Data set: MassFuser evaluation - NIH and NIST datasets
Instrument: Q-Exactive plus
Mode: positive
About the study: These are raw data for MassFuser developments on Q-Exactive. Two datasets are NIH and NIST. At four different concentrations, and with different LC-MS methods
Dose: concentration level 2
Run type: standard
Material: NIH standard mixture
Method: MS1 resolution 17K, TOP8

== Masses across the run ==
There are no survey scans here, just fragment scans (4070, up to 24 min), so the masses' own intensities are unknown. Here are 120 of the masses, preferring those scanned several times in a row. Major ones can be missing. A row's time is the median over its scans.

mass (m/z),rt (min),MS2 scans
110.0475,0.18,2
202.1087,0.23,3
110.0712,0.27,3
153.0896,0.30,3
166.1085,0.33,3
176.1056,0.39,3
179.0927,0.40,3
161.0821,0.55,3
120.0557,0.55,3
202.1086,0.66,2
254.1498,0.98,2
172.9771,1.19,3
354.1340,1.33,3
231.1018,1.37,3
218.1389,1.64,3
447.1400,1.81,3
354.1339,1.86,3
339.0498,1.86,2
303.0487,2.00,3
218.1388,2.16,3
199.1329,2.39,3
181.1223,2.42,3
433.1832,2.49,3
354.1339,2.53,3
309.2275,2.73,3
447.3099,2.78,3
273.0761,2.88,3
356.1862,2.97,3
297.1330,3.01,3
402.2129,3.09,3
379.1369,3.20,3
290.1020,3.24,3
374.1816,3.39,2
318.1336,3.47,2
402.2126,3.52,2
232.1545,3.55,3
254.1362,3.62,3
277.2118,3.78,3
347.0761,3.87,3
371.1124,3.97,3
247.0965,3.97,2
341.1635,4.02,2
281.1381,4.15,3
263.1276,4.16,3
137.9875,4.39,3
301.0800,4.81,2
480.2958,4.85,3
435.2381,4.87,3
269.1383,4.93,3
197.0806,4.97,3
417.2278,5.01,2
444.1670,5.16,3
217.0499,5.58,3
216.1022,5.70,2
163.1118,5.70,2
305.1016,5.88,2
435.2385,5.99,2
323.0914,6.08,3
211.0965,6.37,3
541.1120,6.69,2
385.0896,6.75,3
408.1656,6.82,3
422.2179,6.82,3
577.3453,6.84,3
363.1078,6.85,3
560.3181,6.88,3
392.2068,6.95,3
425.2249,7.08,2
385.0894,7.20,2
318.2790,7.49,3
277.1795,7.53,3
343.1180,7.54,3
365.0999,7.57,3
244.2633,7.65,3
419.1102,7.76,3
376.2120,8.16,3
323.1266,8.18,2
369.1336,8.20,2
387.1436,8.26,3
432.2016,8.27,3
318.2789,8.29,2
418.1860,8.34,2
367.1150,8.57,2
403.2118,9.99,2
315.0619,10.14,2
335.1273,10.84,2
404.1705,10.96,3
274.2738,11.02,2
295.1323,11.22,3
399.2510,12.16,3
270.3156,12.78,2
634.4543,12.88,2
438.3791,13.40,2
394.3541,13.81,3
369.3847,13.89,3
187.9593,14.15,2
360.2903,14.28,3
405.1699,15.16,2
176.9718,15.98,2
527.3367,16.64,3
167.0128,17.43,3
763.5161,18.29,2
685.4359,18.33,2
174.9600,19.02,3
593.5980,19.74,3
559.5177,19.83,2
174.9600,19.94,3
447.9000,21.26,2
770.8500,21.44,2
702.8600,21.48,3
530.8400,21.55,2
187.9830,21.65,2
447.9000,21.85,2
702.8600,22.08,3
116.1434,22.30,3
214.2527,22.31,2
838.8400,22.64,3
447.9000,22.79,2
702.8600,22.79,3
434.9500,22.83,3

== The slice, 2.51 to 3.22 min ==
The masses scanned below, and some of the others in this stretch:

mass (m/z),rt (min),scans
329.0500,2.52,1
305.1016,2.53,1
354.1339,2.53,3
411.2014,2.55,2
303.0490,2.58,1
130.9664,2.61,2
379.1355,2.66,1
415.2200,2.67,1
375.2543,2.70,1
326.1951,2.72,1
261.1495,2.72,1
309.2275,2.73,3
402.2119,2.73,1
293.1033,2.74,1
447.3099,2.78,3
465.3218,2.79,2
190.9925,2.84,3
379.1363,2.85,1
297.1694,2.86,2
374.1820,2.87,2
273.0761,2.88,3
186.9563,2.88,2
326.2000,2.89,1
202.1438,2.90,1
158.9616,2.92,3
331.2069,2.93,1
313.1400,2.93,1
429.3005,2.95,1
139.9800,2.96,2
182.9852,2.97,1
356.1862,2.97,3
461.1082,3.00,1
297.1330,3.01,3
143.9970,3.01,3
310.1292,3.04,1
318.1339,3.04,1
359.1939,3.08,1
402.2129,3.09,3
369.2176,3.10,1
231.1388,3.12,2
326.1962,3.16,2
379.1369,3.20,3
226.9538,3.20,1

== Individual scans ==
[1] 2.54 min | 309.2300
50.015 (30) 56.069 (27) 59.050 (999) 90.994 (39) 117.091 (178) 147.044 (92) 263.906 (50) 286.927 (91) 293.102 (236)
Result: Fragments with one fitting formula: 117.091 C6H13O2+, 59.050 C3H7O+. No confident formula. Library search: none.

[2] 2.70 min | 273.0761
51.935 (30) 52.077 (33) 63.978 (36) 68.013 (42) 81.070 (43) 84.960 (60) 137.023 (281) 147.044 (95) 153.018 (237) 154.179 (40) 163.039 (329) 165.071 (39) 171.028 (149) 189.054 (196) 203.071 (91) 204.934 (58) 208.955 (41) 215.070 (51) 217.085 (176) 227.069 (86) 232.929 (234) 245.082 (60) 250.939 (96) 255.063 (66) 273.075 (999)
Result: Ion C15H13O5+, likely [M+H]+ of C15H12O5; structure open.
Peak assignments: 137.023 C7H5O3+; 147.044 C9H7O2+; 153.018 C7H5O4+; 163.039 C9H7O3+; 165.071 C13H9+; 171.028 C7H7O5+; 189.054 C11H9O3+ loss of C4H4O2; 203.071 C12H11O3+ loss of C3H2O2; 215.070 C13H11O3+ loss of C2H2O2; 227.069 C14H11O3+ loss of CH2O2; 245.082 C14H13O4+ loss of CO; 273.075 C15H13O5+ precursor
Ranked candidates for C15H12O5 [M+H]+: butein, O=C(C=Cc1ccc(O)c(O)c1)c1ccc(O)cc1O (0.07); 7-methoxy-8-(3-methyl-5-oxo-2H-furan-4-yl)chromen-2-one, COc1ccc2ccc(=O)oc2c1C1=C(C)COC1=O (0.06); none of these (0.87)

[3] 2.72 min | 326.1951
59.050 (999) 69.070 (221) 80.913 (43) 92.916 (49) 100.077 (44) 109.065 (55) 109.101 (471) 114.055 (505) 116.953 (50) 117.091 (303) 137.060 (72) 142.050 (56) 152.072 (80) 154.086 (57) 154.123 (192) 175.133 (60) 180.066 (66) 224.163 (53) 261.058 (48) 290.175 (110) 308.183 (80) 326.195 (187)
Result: Ion formula C17H28NO5+; adduct and structure open.
Peak assignments: 59.050 C3H7O+; 69.070 C5H9+; 109.065 C7H9O+; 109.101 C8H13+; 114.055 C5H8NO2+; 117.091 C6H13O2+; 137.060 C8H9O2+; 142.050 C6H8NO3+; 152.072 C8H10NO2+; 154.086 C8H12NO2+; 154.123 C9H16NO+; 175.133 C9H19O3+; 180.066 C9H10NO3+; 290.175 C17H24NO3+ loss of 2 H2O; 326.195 C17H28NO5+ precursor
Ranked candidates for C17H29NO6 [M+H-H2O]+: CCC=C(C)C(O)C(C)C(=O)NCC(=O)C(C)C(O)C(C)C(=O)O (0.18); CCC(O)C(C)=CC(C)C(=O)NCC(=O)C(C)C(O)C(C)C(=O)O (0.04); none of these (0.78)

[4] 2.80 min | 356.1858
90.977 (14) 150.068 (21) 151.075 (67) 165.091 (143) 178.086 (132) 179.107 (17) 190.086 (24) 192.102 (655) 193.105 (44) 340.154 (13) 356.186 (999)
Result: Formula C21H25NO4, ion [M+H]+. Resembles Tetrahydropalmatine (COc1cc2c(cc1OC)C1Cc3ccc(OC)c(OC)c3CN1CC2) but not peak for peak; possibly an isomer.
Peak assignments: 151.075 C9H11O2+; 165.091 C10H13O2+; 190.086 C11H12NO2+; 192.102 C11H14NO2+; 340.154 C20H22NO4+ loss of CH4; 356.186 C21H26NO4+ precursor

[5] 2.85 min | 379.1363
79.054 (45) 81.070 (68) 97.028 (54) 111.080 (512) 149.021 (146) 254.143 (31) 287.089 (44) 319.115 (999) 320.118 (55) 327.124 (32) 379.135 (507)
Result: Likely COC(C=CC(OC(C)=O)C(C)OC(C)=O)C(O)C1CC=CC(=O)O1 (C17H24O8, [M+Na]+). Class: Carboxylic acids and derivatives.
Peak assignments: 79.054 C6H7+; 81.070 C6H9+; 97.028 C5H5O2+ (*C1CC=CC(=O)O1); 111.080 C7H11O+; 149.021 C6H6NaO3+; 287.089 C14H16NaO5+ loss of C3H8O3; 319.115 C15H20NaO6+ loss of C2H4O2; 379.135 C17H24NaO8+ precursor
Ranked candidates for C17H24O8 [M+Na]+: COC(C=CC(OC(C)=O)C(C)OC(C)=O)C(O)C1CC=CC(=O)O1 (0.84); none of these (0.16)

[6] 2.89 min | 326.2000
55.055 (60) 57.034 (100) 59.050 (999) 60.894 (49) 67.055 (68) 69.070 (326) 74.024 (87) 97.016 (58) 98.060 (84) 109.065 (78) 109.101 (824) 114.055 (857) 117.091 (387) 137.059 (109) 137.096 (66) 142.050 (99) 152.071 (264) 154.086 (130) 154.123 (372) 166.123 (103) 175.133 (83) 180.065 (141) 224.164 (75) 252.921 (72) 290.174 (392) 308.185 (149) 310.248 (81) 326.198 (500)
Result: Fragments with one fitting formula: 166.123 C10H16NO+, 154.123 C9H16NO+, 117.091 C6H13O2+, 114.055 C5H8NO2+, 109.101 C8H13+, 109.065 C7H9O+, 98.060 C5H8NO+, 74.024 C2H4NO2+, 69.070 C5H9+, 67.055 C5H7+, 59.050 C3H7O+, 57.034 C3H5O+, 55.055 C4H7+. Candidate ion formulas, none certain: C14H32NO5S+, score 0.22. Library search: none.

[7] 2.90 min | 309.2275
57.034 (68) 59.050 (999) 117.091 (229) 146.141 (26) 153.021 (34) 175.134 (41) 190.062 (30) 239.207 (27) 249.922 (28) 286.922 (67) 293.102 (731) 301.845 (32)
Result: Ion C15H33O6+, likely [M+H]+ of C15H32O6; structure open. This scan alone may not settle the call.
Peak assignments: 57.034 C3H5O+; 59.050 C3H7O+; 117.091 C6H13O2+
Ranked candidates for C15H32O6 [M+H]+: PPG (5), CC(O)COC(C)COC(C)COC(C)COC(C)CO (0.26); CC(O)COCC(C)OC(C)COCC(C)OC(C)CO (0.07); CC(O)COC(C)COCC(C)OCC(C)OCC(C)O (0.03); OCCCOCCCOCCCOCCCOCCCO (0.03); none of these (0.61)

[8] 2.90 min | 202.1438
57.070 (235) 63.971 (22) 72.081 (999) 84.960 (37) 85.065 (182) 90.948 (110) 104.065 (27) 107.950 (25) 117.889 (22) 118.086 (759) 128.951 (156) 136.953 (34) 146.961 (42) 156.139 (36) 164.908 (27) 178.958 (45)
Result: Ion C10H20NO3+, likely [M+H]+ of C10H19NO3; structure open. Class: Carboxylic acids and derivatives.
Peak assignments: 57.070 C4H9+; 72.081 C4H10N+; 85.065 C5H9O+; 118.086 C5H12NO2+ loss of C5H8O
Ranked candidates for C10H19NO3 [M+H]+: 3-methyl-2-(2-methylbutanoylamino)butanoic acid, CCC(C)C(=O)NC(C(=O)O)C(C)C (in silico) (0.07); CC(C)CC(=O)NC(C(=O)O)C(C)C (0.04); none of these (0.89)

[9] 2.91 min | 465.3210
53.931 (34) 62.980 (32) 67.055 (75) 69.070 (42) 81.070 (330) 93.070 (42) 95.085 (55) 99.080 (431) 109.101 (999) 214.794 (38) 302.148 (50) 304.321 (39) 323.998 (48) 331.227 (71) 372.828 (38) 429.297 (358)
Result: [M+H]+ of C27H44O6; a weak lead is Ecdysone, CC(C(O)CCC(C)(C)O)C1CCC2(O)C3=CC(=O)C4CC(O)C(O)CC4(C)C3CCC12C or something close to it. Class: Steroids and steroid derivatives.
Peak assignments: 67.055 C5H7+; 69.070 C5H9+; 81.070 C6H9+; 93.070 C7H9+; 95.085 C7H11+; 99.080 C6H11O+; 109.101 C8H13+; 331.227 C21H31O3+
Ranked candidates for C27H44O6 [M+H]+: Ecdysone, CC(C(O)CCC(C)(C)O)C1CCC2(O)C3=CC(=O)C4CC(O)C(O)CC4(C)C3CCC12C (0.29); CC(C)(O)CCC(O)C(C)(O)C1CCC2C3=CC(=O)C4CC(O)C(O)CC4(C)C3CCC21C (0.19); 2-Deoxy-20-hydroxyecdysone, CC(C)(O)CCC(O)C(C)(O)C1CCC2(O)C3=CC(=O)C4CC(O)CCC4(C)C3CCC12C (0.05); Ponasterone A, CC(C)CCC(O)C(C)(O)C1CCC2(O)C3=CC(=O)C4CC(O)C(O)CC4(C)C3CCC12C (0.04); none of these (0.43)

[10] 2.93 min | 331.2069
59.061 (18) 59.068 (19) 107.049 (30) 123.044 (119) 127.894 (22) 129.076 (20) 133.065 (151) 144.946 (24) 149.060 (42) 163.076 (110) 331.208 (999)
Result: Fragments with one fitting formula: 123.044 C7H7O2+, 59.061 C2H7N2+. No confident formula. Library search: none.

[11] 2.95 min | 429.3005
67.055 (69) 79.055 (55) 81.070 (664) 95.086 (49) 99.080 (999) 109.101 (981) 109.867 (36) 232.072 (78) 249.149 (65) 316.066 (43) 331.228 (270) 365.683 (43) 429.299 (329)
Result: Ion formula C27H41O4+; adduct and structure open.
Peak assignments: 67.055 C5H7+; 79.055 C6H7+; 81.070 C6H9+; 95.086 C7H11+; 99.080 C6H11O+; 109.101 C8H13+; 249.149 C15H21O3+; 331.228 C21H31O3+ loss of C6H10O; 429.299 C27H41O4+ precursor

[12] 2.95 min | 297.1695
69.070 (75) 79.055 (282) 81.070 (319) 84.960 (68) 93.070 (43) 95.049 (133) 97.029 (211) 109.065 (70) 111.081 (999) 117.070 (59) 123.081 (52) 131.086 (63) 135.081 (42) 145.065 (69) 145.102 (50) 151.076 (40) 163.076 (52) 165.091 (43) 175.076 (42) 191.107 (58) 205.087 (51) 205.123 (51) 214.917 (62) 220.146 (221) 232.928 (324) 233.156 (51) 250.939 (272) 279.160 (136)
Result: Tentative composition C16H25O5+.
Peak assignments: 69.070 C5H9+; 79.055 C6H7+; 81.070 C6H9+; 93.070 C7H9+; 95.049 C6H7O+; 97.029 C5H5O2+; 109.065 C7H9O+; 111.081 C7H11O+; 117.070 C9H9+; 123.081 C8H11O+; 131.086 C10H11+; 135.081 C9H11O+; 145.065 C10H9O+; 145.102 C11H13+; 163.076 C10H11O2+; 165.091 C10H13O2+; 191.107 C12H15O2+; 205.123 C13H17O2+ loss of C3H8O3; 220.146 C14H20O2+•; 279.160 C16H23O4+ loss of H2O

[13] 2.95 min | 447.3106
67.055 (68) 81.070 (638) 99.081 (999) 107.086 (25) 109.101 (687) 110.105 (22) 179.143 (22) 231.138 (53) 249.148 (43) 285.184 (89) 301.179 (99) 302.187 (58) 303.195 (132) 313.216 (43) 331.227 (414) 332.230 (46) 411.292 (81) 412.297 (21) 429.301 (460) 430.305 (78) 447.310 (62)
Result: Comes out with scan 9, and together they fit one molecule, C27H44O6, as [M+H]+ there and [M+H-H2O]+ here. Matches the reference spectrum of Ecdysone. Formula C27H44O6, ion [M+H-H2O]+, structure C12(C)CC(O)C(O)CC1C(=O)C=C1C2CCC2(C)C(C(C)C(O)CCC(C)(C)O)CCC12O. (Lipids and lipid-like molecules / Steroids and steroid derivatives).
Peak assignments: 67.055 C5H7+; 81.070 C6H9+; 99.081 C6H11O+; 107.086 C8H11+; 109.101 C8H13+; 179.143 C12H19O+; 231.138 C15H19O2+; 249.148 C15H21O3+; 285.184 C19H25O2+; 301.179 C19H25O3+; 303.195 C19H27O3+; 313.216 C21H29O2+; 331.227 C21H31O3+; 411.292 C27H39O3+ loss of 2 H2O; 429.301 C27H41O4+ loss of H2O; 447.310 C27H43O5+ precursor

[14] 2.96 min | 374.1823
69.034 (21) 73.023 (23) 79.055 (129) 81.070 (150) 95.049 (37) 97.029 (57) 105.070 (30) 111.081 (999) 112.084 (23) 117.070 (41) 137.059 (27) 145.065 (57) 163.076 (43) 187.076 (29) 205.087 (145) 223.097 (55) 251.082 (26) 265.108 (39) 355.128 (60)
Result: Comes out with scan 5, and together they fit one molecule, C17H24O8, as [M+Na]+ there and [M+NH4]+ here. From this scan alone: C17H24O8, [M+NH4]+: [(E)-3-acetyloxy-7-hydroxy-6-methoxy-7-(6-oxo-2,3-dihydropyran-2-yl)hept-4-en-2-yl] acetate or an isomer (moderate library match). COC(C=CC(OC(C)=O)C(C)OC(C)=O)C(O)C1CC=CC(=O)O1. Class: Organic acids and derivatives > Carboxylic acids and derivatives.
Peak assignments: 79.055 C6H7+; 81.070 C6H9+; 95.049 C6H7O+; 97.029 C5H5O2+; 105.070 C8H9+; 111.081 C7H11O+; 117.070 C9H9+; 145.065 C10H9O+; 163.076 C10H11O2+; 187.076 C12H11O2+; 205.087 C12H13O3+; 223.097 C12H15O4+; 265.108 C14H17O5+

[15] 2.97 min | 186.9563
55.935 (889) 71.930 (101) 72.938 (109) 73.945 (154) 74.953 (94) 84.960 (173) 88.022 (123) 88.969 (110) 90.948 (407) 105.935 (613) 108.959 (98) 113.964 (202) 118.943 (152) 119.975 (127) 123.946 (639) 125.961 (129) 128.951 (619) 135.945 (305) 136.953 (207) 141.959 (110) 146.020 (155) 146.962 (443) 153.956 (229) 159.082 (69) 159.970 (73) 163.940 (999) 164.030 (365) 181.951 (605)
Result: Reads as inorganic or metal-containing ion.

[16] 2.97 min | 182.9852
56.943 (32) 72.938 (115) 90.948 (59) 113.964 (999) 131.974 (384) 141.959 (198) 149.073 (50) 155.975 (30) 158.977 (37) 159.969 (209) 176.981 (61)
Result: Reads as inorganic or metal-containing ion.

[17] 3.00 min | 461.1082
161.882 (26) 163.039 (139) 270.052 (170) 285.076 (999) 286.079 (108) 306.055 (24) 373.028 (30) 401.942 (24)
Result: Ion C22H21O11+, likely [M+H]+ of C22H20O11; structure open.
Peak assignments: 163.039 C9H7O3+; 270.052 C15H10O5+•; 285.076 C16H13O5+

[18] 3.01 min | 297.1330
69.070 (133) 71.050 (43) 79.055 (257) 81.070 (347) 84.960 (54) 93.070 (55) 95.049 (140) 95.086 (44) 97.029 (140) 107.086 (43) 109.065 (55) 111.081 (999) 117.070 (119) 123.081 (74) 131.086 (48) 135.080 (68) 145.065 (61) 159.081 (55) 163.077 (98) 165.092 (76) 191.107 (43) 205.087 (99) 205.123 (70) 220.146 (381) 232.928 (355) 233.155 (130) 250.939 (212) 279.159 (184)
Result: Tentative composition C15H21O6+.
Peak assignments: 69.070 C5H9+; 71.050 C4H7O+; 79.055 C6H7+; 81.070 C6H9+; 93.070 C7H9+; 95.049 C6H7O+; 95.086 C7H11+; 97.029 C5H5O2+; 107.086 C8H11+; 109.065 C7H9O+; 111.081 C7H11O+; 117.070 C9H9+; 123.081 C8H11O+; 131.086 C10H11+; 135.080 C9H11O+; 145.065 C10H9O+; 159.081 C11H11O+; 165.092 C10H13O2+; 191.107 C12H15O2+; 205.123 C13H17O2+ loss of C2H4O4

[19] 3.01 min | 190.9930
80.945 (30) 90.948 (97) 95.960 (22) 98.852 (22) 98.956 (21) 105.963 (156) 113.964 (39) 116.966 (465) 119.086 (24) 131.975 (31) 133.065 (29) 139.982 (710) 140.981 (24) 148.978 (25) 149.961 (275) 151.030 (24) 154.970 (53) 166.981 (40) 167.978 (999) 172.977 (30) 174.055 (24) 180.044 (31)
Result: Reads as inorganic or metal-containing ion.

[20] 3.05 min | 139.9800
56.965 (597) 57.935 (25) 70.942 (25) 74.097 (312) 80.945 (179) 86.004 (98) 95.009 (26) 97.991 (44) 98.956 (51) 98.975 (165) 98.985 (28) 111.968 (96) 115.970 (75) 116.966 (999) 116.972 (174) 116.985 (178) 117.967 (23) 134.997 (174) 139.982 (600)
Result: Reads as inorganic or metal-containing ion.

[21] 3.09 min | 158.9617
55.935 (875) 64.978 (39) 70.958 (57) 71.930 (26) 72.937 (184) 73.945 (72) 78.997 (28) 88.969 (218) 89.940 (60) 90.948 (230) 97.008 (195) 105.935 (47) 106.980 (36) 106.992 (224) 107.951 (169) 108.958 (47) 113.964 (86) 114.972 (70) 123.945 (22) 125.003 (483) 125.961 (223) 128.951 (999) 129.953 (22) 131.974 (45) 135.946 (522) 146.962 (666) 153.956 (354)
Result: Reads as salt cluster ion.

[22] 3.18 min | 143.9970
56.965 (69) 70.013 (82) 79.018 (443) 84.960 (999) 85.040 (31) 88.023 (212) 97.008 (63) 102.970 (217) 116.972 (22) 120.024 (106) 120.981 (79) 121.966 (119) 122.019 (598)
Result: Reads as inorganic or metal-containing ion. This scan alone may not settle the call.

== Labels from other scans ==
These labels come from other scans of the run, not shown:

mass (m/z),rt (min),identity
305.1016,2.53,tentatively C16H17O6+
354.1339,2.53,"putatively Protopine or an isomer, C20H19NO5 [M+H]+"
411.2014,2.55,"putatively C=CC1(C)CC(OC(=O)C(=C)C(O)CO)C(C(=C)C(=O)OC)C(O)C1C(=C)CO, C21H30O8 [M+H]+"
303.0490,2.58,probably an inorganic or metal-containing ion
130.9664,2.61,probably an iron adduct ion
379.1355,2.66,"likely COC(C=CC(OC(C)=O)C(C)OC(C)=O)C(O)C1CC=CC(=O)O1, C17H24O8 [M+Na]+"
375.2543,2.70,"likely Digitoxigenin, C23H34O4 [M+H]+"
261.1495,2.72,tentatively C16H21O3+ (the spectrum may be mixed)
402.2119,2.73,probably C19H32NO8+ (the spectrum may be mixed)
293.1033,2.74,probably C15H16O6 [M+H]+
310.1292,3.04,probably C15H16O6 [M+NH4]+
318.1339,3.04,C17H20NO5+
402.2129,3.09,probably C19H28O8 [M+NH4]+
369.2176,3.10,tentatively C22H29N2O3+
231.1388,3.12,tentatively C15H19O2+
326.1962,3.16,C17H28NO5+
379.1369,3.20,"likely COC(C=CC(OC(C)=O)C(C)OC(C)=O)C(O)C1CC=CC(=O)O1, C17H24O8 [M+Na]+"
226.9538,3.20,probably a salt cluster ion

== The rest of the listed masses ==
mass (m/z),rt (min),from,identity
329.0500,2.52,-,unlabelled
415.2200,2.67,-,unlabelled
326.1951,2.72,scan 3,C17H28NO5+
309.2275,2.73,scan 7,probably C15H32O6 [M+H]+
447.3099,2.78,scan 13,"putatively Ecdysone, C27H44O6 [M+H-H2O]+"
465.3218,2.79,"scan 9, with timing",probably [M+H]+ of the molecule that gives 447.3099 (putatively Ecdysone)
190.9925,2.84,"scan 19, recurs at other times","probably an inorganic or metal-containing ion (perhaps background, or a peak's tail)"
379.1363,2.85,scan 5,"likely COC(C=CC(OC(C)=O)C(C)OC(C)=O)C(O)C1CC=CC(=O)O1, C17H24O8 [M+Na]+"
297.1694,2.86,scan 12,tentatively C16H25O5+
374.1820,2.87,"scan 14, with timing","tentatively [(E)-3-acetyloxy-7-hydroxy-6-methoxy-7-(6-oxo-2,3-dihydropyran-2-yl)hept-4-en-2-yl] acetate or an isomer, C17H24O8 [M+NH4]+, though it may just be [M+NH4]+ of the molecule that gives 379.1363 (C17H24O8)"
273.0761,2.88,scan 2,probably C15H12O5 [M+H]+
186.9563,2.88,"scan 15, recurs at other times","probably an inorganic or metal-containing ion (perhaps background, or a peak's tail)"
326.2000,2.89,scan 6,unlabelled
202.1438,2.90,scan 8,probably C10H19NO3 [M+H]+
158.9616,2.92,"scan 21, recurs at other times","probably a salt cluster ion (perhaps background, or a peak's tail)"
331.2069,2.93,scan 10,unlabelled
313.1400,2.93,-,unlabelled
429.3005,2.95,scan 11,C27H41O4+
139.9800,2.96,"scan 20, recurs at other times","probably an inorganic or metal-containing ion (perhaps background, or a peak's tail)"
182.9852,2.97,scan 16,probably an inorganic or metal-containing ion
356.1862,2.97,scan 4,"tentatively Tetrahydropalmatine or an isomer, C21H25NO4 [M+H]+"
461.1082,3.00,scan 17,probably C22H20O11 [M+H]+
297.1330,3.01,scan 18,tentatively C15H21O6+
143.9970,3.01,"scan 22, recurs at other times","probably an inorganic or metal-containing ion (perhaps background, or a peak's tail)"
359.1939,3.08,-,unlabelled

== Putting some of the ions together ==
- At 2.78 min, 2 masses probably come from one molecule, putatively Ecdysone (C27H44O6): 447.3099 [M+H-H2O]+ and 465.3218 [M+H]+.